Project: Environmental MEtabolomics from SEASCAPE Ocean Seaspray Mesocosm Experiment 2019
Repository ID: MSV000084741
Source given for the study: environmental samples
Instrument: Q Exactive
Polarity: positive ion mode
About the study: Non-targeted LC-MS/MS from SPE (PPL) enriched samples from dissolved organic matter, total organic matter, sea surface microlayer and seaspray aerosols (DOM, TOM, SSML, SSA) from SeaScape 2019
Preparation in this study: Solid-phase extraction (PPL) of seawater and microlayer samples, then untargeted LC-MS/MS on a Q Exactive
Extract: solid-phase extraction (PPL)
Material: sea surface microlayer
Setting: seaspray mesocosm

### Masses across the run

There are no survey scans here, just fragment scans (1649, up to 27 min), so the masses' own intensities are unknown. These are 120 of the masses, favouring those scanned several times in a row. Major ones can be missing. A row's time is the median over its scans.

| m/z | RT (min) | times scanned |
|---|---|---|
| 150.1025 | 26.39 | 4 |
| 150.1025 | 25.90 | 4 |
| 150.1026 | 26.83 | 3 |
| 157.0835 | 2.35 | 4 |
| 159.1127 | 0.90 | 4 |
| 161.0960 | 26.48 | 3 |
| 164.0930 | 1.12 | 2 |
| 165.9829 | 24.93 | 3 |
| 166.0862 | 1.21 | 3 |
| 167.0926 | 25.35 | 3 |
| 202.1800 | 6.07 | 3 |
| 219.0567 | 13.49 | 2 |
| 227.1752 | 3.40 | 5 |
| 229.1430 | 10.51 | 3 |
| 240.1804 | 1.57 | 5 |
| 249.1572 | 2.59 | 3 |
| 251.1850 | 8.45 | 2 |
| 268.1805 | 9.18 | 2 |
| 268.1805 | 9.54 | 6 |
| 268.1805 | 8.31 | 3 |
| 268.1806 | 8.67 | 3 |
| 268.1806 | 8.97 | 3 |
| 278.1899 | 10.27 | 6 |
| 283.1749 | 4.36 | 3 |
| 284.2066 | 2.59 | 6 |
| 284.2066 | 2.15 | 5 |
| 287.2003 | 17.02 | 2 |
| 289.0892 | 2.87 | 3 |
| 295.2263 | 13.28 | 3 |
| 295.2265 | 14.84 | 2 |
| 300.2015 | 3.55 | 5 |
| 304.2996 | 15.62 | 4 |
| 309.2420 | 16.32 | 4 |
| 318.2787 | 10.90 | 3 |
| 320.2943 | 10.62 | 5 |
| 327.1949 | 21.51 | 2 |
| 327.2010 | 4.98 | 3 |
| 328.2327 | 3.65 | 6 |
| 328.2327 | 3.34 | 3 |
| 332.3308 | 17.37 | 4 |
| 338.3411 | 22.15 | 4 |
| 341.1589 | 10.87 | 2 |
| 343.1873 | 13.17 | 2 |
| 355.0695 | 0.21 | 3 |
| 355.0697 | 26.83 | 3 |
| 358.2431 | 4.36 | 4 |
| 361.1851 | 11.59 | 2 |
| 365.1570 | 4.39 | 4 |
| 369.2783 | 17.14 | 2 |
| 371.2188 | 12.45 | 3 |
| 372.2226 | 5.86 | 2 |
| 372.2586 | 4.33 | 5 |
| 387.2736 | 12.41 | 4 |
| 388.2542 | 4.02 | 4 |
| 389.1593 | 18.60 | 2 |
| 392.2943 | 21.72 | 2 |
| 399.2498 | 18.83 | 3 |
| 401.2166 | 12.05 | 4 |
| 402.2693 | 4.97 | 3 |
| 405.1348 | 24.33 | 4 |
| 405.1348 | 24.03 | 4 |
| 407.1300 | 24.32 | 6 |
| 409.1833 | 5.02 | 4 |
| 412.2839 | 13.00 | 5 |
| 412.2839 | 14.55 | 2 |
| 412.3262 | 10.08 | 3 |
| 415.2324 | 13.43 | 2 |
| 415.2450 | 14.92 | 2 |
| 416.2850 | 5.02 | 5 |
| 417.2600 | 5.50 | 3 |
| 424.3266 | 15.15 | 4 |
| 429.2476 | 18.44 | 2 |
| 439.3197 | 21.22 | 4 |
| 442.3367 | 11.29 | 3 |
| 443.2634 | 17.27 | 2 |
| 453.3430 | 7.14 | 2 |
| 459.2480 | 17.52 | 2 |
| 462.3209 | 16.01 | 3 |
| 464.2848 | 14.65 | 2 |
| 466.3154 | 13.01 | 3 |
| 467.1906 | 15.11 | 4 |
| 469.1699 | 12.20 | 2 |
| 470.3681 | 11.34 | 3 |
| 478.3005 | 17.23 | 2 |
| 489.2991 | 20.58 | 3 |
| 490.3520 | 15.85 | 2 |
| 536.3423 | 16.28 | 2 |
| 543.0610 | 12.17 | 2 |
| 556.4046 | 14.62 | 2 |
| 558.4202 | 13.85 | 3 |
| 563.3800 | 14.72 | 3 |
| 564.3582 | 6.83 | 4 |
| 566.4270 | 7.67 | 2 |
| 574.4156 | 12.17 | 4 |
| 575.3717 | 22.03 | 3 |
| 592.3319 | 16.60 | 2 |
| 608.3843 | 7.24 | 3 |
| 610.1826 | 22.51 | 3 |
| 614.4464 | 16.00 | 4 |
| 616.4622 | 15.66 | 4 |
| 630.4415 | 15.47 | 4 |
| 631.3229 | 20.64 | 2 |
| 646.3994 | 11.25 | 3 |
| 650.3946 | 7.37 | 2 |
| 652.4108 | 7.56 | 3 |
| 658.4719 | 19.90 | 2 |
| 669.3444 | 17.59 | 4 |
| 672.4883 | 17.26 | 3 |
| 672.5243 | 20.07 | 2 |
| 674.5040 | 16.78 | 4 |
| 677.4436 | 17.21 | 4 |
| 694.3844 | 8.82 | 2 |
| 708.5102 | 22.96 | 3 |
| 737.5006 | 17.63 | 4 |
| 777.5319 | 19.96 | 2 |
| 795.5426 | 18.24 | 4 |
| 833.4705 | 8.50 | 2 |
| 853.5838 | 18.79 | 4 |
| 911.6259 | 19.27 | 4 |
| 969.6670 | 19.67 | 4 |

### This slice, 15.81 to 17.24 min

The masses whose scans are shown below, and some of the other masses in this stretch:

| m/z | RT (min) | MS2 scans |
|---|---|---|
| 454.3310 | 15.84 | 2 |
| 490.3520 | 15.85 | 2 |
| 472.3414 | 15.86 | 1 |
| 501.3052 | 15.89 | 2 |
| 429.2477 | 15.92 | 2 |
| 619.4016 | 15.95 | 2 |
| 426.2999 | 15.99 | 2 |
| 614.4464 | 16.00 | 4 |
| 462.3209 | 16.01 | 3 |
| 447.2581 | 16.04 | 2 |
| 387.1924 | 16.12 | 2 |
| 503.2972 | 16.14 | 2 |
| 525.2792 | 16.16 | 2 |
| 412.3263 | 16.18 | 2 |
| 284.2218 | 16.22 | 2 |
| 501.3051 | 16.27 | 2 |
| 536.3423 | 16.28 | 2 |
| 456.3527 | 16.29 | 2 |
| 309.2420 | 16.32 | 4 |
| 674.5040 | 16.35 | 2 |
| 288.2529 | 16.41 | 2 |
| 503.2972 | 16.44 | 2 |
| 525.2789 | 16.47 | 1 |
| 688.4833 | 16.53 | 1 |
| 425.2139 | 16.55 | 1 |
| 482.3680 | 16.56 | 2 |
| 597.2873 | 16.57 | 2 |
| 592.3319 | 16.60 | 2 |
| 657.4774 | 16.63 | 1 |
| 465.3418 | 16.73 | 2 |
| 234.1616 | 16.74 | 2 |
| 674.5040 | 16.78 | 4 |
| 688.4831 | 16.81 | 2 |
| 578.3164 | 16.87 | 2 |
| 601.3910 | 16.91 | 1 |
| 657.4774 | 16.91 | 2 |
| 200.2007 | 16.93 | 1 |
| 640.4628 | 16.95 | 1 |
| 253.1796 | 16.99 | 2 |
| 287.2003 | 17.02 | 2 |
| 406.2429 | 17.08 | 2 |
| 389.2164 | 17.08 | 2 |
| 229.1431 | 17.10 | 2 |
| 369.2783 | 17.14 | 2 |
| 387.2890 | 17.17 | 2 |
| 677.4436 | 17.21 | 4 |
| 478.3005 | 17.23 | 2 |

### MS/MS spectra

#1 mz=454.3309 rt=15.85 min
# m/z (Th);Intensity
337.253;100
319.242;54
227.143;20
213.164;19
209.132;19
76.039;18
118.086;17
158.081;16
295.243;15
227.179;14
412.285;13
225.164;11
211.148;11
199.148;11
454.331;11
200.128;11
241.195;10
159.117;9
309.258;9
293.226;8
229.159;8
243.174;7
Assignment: Ion C29H44NO3+, likely [M+H-2H2O]+ of C29H47NO5; structure open.
Peaks: 454.331 C29H44NO3+ precursor | 412.285 C26H38NO3+ (loss of C3H6) | 337.253 C24H33O+ | 319.242 C24H31+ | 293.226 C22H29+ | 243.174 C17H23O+ | 241.195 C18H25+ | 229.159 C16H21O+ | 227.179 C17H23+ | 227.143 C16H19O+ | 225.164 C17H21+ | 213.164 C16H21+ | 211.148 C16H19+ | 209.132 C16H17+ | 200.128 C10H18NO3+ | 199.148 C15H19+ | 159.117 C12H15+ | 158.081 C7H12NO3+ | 118.086 C5H12NO2+ | 76.039 C2H6NO2+

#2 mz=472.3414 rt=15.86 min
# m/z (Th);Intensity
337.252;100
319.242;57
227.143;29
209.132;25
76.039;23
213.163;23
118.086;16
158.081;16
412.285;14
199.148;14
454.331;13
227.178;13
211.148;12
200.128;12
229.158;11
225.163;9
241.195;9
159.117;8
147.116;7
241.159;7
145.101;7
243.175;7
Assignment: Elutes with scan 1, and the two masses fit one molecule, C29H47NO5, as [M+H-2H2O]+ there and [M+H-H2O]+ here. That would make the ion C29H46NO4+.
Peaks: 454.331 C29H44NO3+ (loss of H2O) | 337.252 C24H33O+ | 243.175 C17H23O+ | 241.195 C18H25+ | 229.158 C16H21O+ | 227.178 C17H23+ | 227.143 C16H19O+ | 225.163 C17H21+ | 213.163 C16H21+ | 211.148 C16H19+ | 209.132 C16H17+ | 200.128 C10H18NO3+ | 199.148 C15H19+ | 159.117 C12H15+ | 158.081 C7H12NO3+ | 147.116 C11H15+ | 145.101 C11H13+ | 118.086 C5H12NO2+ | 76.039 C2H6NO2+

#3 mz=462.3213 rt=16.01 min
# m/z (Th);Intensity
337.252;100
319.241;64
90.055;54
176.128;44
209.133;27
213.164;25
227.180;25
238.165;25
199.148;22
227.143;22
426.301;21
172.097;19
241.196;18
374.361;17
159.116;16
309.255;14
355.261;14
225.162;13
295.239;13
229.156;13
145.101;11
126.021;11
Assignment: The ion is C27H44NO5+.
Peaks: 355.261 C24H35O2+ | 337.252 C24H33O+ | 319.241 C24H31+ | 241.196 C18H25+ | 238.165 C10H24NO5+ | 227.180 C17H23+ | 227.143 C16H19O+ | 225.162 C17H21+ | 213.164 C16H21+ | 209.133 C16H17+ | 199.148 C15H19+ | 176.128 C8H18NO3+ | 172.097 C8H14NO3+ | 159.116 C12H15+ | 145.101 C11H13+ | 90.055 C3H8NO2+

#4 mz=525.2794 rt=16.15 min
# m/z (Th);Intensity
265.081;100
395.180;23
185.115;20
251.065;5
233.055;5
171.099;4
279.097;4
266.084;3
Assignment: Ion C22H47NaO10P+, likely [M+Na]+ of C22H47O10P; structure open.
Ranked candidates for C22H47O10P [M+Na]+: CCCCOCCOCCOP(=O)(OCCOCCOCCC)OCCOCCOCCC (in silico) 19% | none of these 81%
Peaks: 395.180 C15H33NaO8P+ | 265.081 C8H19NaO6P+ | 251.065 C7H17NaO6P+ | 233.055 C7H15NaO5P+ | 185.115 C8H18NaO3+ | 171.099 C7H16NaO3+

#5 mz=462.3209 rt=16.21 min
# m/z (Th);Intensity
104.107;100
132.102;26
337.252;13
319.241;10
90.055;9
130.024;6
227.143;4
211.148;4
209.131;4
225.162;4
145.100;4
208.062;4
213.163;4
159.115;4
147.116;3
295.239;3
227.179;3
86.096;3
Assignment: Likely Ala-CA, CC(NC(=O)CCC(C)C1CCC2C3C(O)CC4CC(O)CCC4(C)C3CC(O)C12C)C(=O)O or a close isomer (C27H45NO6, [M+H-H2O]+). This scan alone may not settle the call.
Ranked candidates for C27H45NO6 [M+H-H2O]+: Ala-CA, CC(NC(=O)CCC(C)C1CCC2C3C(O)CC4CC(O)CCC4(C)C3CC(O)C12C)C(=O)O 6% | CC(CCC(=O)NCCC(=O)O)C1CCC2C3C(O)CC4CC(O)CCC4(C)C3CC(O)C12C 4% | none of these 90%
Peaks: 337.252 C24H33O+ | 319.241 C24H31+ | 227.143 C16H19O+ | 225.162 C17H21+ | 211.148 C16H19+ | 209.131 C16H17+ | 132.102 C6H14NO2+ | 104.107 C5H14NO+ | 90.055 C3H8NO2+

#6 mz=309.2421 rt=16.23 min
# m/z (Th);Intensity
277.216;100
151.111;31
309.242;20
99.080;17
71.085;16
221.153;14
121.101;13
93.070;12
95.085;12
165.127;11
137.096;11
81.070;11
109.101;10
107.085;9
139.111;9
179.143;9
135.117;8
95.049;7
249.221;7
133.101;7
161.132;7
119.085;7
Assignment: Likely the lipid FA 18:3;O methyl ester (C19H32O3, [M+H]+).
Peaks: 309.242 C19H33O3+ precursor | 277.216 C18H29O2+ (loss of CH4O) | 249.221 C17H29O+ (loss of C2H4O2) | 221.153 C14H21O2+ (loss of C5H12O) | 179.143 C12H19O+ | 165.127 C11H17O+ | 161.132 C12H17+ | 151.111 C10H15O+ | 139.111 C9H15O+ | 137.096 C9H13O+ | 135.117 C10H15+ | 133.101 C10H13+ | 121.101 C9H13+ | 119.085 C9H11+ | 109.101 C8H13+ | 107.085 C8H11+ | 99.080 C6H11O+ | 95.085 C7H11+ | 95.049 C6H7O+ | 93.070 C7H9+ | 81.070 C6H9+ | 71.085 C5H11+

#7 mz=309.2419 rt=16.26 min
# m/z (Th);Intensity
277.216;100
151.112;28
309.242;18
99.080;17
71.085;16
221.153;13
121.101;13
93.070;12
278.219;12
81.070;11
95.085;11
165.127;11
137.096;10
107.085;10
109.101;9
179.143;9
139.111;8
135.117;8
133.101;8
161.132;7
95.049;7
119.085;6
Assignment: Likely the lipid FA 18:3;O methyl ester (C19H32O3, [M+H]+).
Peaks: 309.242 C19H33O3+ precursor | 277.216 C18H29O2+ (loss of CH4O) | 221.153 C14H21O2+ (loss of C5H12O) | 179.143 C12H19O+ | 165.127 C11H17O+ | 161.132 C12H17+ | 151.112 C10H15O+ | 139.111 C9H15O+ | 137.096 C9H13O+ | 135.117 C10H15+ | 133.101 C10H13+ | 121.101 C9H13+ | 119.085 C9H11+ | 109.101 C8H13+ | 107.085 C8H11+ | 99.080 C6H11O+ | 95.085 C7H11+ | 95.049 C6H7O+ | 93.070 C7H9+ | 81.070 C6H9+ | 71.085 C5H11+

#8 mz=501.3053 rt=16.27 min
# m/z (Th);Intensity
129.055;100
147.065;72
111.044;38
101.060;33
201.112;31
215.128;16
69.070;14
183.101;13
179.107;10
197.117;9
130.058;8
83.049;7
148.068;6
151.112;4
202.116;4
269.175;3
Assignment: Ion formula probably C26H45O9+.
Peaks: 215.128 C11H19O4+ | 201.112 C10H17O4+ | 197.117 C11H17O3+ | 183.101 C10H15O3+ | 179.107 C11H15O2+ | 147.065 C6H11O4+ | 129.055 C6H9O3+ | 111.044 C6H7O2+ | 101.060 C5H9O2+ | 83.049 C5H7O+ | 69.070 C5H9+

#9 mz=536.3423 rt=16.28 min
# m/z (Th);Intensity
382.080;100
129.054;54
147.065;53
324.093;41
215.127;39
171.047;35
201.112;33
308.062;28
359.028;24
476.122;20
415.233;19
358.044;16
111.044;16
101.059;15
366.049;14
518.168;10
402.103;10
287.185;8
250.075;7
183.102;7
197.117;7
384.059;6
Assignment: Ion C26H50NO10+, likely [M+NH4]+ of C26H46O10; structure open. Some main peaks are unassigned, so the spectrum may be mixed.

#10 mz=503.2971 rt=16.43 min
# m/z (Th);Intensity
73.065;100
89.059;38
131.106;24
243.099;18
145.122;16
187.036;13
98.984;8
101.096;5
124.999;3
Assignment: Ion formula probably C22H48O10P+.
Peaks: 243.099 C8H20O6P+ | 187.036 C4H12O6P+ | 145.122 C8H17O2+ | 131.106 C7H15O2+ | 101.096 C6H13O+ | 98.984 H4O4P+ | 89.059 C4H9O2+ | 73.065 C4H9O+

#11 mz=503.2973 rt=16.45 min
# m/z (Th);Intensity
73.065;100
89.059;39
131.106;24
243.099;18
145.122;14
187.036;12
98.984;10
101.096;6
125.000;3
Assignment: Ion formula probably C22H48O10P+.
Peaks: 243.099 C8H20O6P+ | 187.036 C4H12O6P+ | 145.122 C8H17O2+ | 131.106 C7H15O2+ | 101.096 C6H13O+ | 98.984 H4O4P+ | 89.059 C4H9O2+ | 73.065 C4H9O+

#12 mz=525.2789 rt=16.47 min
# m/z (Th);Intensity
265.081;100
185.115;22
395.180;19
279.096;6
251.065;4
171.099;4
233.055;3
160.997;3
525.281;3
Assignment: Ion C22H47NaO10P+, likely [M+Na]+ of C22H47O10P; structure open.
Ranked candidates for C22H47O10P [M+Na]+: CCCCOCCOCCOP(=O)(OCCOCCOCCC)OCCOCCOCCC (in silico) 19% | none of these 81%
Peaks: 525.281 C22H47NaO10P+ precursor | 395.180 C15H33NaO8P+ | 279.096 C9H21NaO6P+ | 265.081 C8H19NaO6P+ | 185.115 C8H18NaO3+

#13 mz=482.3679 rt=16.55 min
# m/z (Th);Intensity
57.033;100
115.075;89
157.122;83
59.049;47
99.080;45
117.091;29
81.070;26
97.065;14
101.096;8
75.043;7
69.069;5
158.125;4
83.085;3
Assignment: Ion C24H52NO8+, likely [M+NH4]+ of C24H48O8; structure open. Likely class: Organooxygen compounds.
Ranked candidates for C24H48O8 [M+NH4]+: C=CCOCC(C)OCC(C)OCC(C)OCC(C)OCC(C)OCC(C)OCC(C)O (in silico) 22% | none of these 78%
Peaks: 157.122 C9H17O2+ | 117.091 C6H13O2+ | 115.075 C6H11O2+ | 101.096 C6H13O+ | 99.080 C6H11O+ | 97.065 C6H9O+ | 81.070 C6H9+ | 75.043 C3H7O2+ | 69.069 C5H9+ | 59.049 C3H7O+ | 57.033 C3H5O+

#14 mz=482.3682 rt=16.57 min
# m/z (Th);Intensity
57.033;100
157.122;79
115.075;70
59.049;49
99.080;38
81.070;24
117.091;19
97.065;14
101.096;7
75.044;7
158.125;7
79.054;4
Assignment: Ion C24H52NO8+, likely [M+NH4]+ of C24H48O8; structure open.
Ranked candidates for C24H48O8 [M+NH4]+: C=CCOCC(C)OCC(C)OCC(C)OCC(C)OCC(C)OCC(C)OCC(C)O (in silico) 22% | none of these 78%
Peaks: 157.122 C9H17O2+ | 117.091 C6H13O2+ | 115.075 C6H11O2+ | 101.096 C6H13O+ | 99.080 C6H11O+ | 97.065 C6H9O+ | 81.070 C6H9+ | 79.054 C6H7+ | 75.044 C3H7O2+ | 59.049 C3H7O+ | 57.033 C3H5O+

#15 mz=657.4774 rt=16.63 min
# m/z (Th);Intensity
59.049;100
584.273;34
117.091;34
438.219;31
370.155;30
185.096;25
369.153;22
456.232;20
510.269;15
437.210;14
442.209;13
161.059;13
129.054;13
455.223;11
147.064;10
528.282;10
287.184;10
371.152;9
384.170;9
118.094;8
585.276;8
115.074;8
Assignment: [M+H]+ of C33H68O12, probably PPG (11), CC(O)COC(C)COC(C)COC(C)COC(C)COC(C)COC(C)COC(C)COC(C)COC(C)COC(C)CO.

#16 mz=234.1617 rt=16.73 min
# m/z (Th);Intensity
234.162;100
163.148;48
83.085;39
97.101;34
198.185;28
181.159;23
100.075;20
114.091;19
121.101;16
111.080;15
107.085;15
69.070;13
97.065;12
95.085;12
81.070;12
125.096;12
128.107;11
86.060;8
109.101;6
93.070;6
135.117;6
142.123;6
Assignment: Ion formula probably C12H25ClNO+.
Peaks: 234.162 C12H25ClNO+ precursor | 198.185 C12H24NO+ (loss of HCl) | 142.123 C8H16NO+ (loss of C4H9Cl) | 128.107 C7H14NO+ | 125.096 C8H13O+ | 121.101 C9H13+ | 114.091 C6H12NO+ | 111.080 C7H11O+ | 109.101 C8H13+ | 107.085 C8H11+ | 100.075 C5H10NO+ | 97.101 C7H13+ | 97.065 C6H9O+ | 95.085 C7H11+ | 93.070 C7H9+ | 86.060 C4H8NO+ | 83.085 C6H11+ | 81.070 C6H9+ | 69.070 C5H9+

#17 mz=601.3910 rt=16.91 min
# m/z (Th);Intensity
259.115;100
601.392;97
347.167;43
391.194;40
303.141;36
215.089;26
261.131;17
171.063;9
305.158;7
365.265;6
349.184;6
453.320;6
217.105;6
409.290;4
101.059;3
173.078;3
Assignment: No confident match or formula.

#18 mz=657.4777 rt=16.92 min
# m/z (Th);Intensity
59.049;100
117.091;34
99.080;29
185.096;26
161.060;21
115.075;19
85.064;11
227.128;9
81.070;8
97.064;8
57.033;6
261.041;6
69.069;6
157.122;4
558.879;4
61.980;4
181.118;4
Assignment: [M+H]+ of C33H68O12, probably PPG (11), CC(O)COC(C)COC(C)COC(C)COC(C)COC(C)COC(C)COC(C)COC(C)COC(C)COC(C)CO.
Ranked candidates for C33H68O12 [M+H]+: PPG (11), CC(O)COC(C)COC(C)COC(C)COC(C)COC(C)COC(C)COC(C)COC(C)COC(C)COC(C)CO 85% | none of these 15%
Peaks: 227.128 C12H19O4+ | 185.096 C13H13O+ | 161.060 C10H9O2+ | 157.122 C9H17O2+ | 117.091 C6H13O2+ | 115.075 C6H11O2+ | 99.080 C6H11O+ | 97.064 C6H9O+ | 85.064 C5H9O+ | 81.070 C6H9+ | 69.069 C5H9+ | 59.049 C3H7O+ | 57.033 C3H5O+

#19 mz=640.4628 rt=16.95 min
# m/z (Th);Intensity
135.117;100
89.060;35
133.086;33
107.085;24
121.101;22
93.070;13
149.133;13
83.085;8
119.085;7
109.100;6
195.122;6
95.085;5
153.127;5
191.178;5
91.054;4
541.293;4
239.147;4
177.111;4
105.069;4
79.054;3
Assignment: Ion formula probably C32H66NO11+. The call may need more than this one scan.
Peaks: 195.122 C8H19O5+ | 153.127 C10H17O+ | 149.133 C11H17+ | 135.117 C10H15+ | 133.086 C6H13O3+ | 121.101 C9H13+ | 119.085 C9H11+ | 109.100 C8H13+ | 107.085 C8H11+ | 95.085 C7H11+ | 93.070 C7H9+ | 91.054 C7H7+ | 89.060 C4H9O2+ | 83.085 C6H11+

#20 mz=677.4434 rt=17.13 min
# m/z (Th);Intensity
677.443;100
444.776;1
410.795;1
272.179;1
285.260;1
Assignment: The ion is C33H66NaO12+. Another ion of the same compound would help confirm this.

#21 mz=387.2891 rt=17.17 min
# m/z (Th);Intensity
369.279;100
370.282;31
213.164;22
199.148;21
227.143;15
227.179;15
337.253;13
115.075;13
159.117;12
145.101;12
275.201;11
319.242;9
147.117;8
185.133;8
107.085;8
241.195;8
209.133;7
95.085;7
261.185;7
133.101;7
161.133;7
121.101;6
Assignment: Likely Cholic Acid, Methyl Ester, COC(=O)CCC(C)C1CCC2C3C(O)CC4CC(O)CCC4(C)C3CC(O)C12C or a close isomer (C25H42O5, [M+H-2H2O]+).
Ranked candidates for C25H42O5 [M+H-2H2O]+: Cholic Acid, Methyl Ester, COC(=O)CCC(C)C1CCC2C3C(O)CC4CC(O)CCC4(C)C3CC(O)C12C 26% | none of these 74%
Peaks: 369.279 C25H37O2+ (loss of H2O) | 337.253 C24H33O+ | 319.242 C24H31+ | 275.201 C18H27O2+ | 261.185 C17H25O2+ | 241.195 C18H25+ | 227.179 C17H23+ | 227.143 C16H19O+ | 213.164 C16H21+ | 209.133 C16H17+ | 199.148 C15H19+ | 185.133 C14H17+ | 161.133 C12H17+ | 159.117 C12H15+ | 147.117 C11H15+ | 145.101 C11H13+ | 133.101 C10H13+ | 121.101 C9H13+ | 115.075 C6H11O2+ | 107.085 C8H11+ | 95.085 C7H11+

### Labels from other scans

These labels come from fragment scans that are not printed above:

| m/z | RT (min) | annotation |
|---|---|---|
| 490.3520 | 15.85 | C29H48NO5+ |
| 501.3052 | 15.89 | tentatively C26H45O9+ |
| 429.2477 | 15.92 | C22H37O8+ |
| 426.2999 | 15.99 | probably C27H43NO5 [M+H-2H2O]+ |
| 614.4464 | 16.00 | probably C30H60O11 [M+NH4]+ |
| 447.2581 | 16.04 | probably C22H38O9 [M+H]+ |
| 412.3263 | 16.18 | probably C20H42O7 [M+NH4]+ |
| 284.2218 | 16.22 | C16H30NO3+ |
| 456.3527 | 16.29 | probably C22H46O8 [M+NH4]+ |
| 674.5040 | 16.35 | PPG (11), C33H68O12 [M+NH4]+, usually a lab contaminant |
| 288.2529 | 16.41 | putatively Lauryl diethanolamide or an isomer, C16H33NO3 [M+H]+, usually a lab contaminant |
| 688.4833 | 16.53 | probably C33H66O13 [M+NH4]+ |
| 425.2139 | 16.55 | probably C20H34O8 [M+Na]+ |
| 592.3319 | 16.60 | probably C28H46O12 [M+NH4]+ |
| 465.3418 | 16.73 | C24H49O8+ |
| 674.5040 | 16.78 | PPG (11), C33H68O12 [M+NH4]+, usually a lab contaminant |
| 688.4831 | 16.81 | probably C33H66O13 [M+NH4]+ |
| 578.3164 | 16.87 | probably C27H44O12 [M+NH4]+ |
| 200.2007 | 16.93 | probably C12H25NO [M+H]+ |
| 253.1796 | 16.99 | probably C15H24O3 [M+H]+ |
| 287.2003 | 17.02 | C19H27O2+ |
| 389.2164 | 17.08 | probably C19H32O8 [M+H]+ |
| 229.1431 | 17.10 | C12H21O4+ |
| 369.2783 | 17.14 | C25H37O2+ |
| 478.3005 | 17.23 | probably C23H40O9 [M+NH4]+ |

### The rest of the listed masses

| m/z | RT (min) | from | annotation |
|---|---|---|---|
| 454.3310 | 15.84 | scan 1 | probably C29H47NO5 [M+H-2H2O]+ |
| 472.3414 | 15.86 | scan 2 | C29H46NO4+ |
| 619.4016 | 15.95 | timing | probably [M+Na]+ of the molecule that gives 614.4464 (C30H60O11) |
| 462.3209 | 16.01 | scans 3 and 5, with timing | likely Ala-CA or an isomer, C27H45NO6 [M+H-H2O]+, though it may just be [M+H]+ of the molecule that gives 426.2999 (C27H43NO5) |
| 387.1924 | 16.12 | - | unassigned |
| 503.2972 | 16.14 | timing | probably [M+H]+ of the molecule that gives 525.2792 (C22H47O10P) |
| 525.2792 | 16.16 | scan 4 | probably C22H47O10P [M+Na]+ |
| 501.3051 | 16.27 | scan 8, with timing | probably [M+H-H2O]+ of the molecule that gives 536.3423 (C26H46O10) |
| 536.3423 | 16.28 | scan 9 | probably C26H46O10 [M+NH4]+ (the spectrum may be mixed) |
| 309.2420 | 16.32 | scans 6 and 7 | likely FA 18:3;O methyl ester, C19H32O3 [M+H]+ |
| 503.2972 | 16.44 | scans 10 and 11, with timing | probably [M+H]+ of the molecule that gives 525.2789 (C22H47O10P) |
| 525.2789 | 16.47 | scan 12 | probably C22H47O10P [M+Na]+ |
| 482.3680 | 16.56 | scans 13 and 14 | probably C24H48O8 [M+NH4]+ |
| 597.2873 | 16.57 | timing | probably [M+Na]+ of the molecule that gives 592.3319 (C28H46O12) |
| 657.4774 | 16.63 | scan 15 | likely PPG (11), C33H68O12 [M+H]+, usually a lab contaminant |
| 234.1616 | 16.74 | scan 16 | tentatively C12H25ClNO+ |
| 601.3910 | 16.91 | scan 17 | unassigned |
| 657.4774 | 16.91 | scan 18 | likely PPG (11), C33H68O12 [M+H]+, usually a lab contaminant |
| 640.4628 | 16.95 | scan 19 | tentatively C32H66NO11+ |
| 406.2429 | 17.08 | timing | probably [M+NH4]+ of the molecule that gives 389.2164 (C19H32O8) |
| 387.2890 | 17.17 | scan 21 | likely Cholic Acid, Methyl Ester or an isomer, C25H42O5 [M+H-2H2O]+ |
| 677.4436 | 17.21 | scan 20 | probably C33H66NaO12+ |

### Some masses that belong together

- At 16.00 min, 2 masses probably come from one molecule, C30H60O11: 614.4464 [M+NH4]+ and 619.4016 [M+Na]+.
- At 16.16 min, 2 masses probably come from one molecule, C22H47O10P: 525.2792 [M+Na]+ and 503.2972 [M+H]+.
- At 16.28 min, 2 masses probably come from one molecule, C26H46O10: 536.3423 [M+NH4]+ and 501.3051 [M+H-H2O]+.
- At 16.47 min, 2 masses probably come from one molecule, C22H47O10P: 525.2789 [M+Na]+ and 503.2972 [M+H]+.
- At 16.60 min, 2 masses probably come from one molecule, C28H46O12: 592.3319 [M+NH4]+ and 597.2873 [M+Na]+.
- At 17.08 min, 2 masses probably come from one molecule, C19H32O8: 389.2164 [M+H]+ and 406.2429 [M+NH4]+.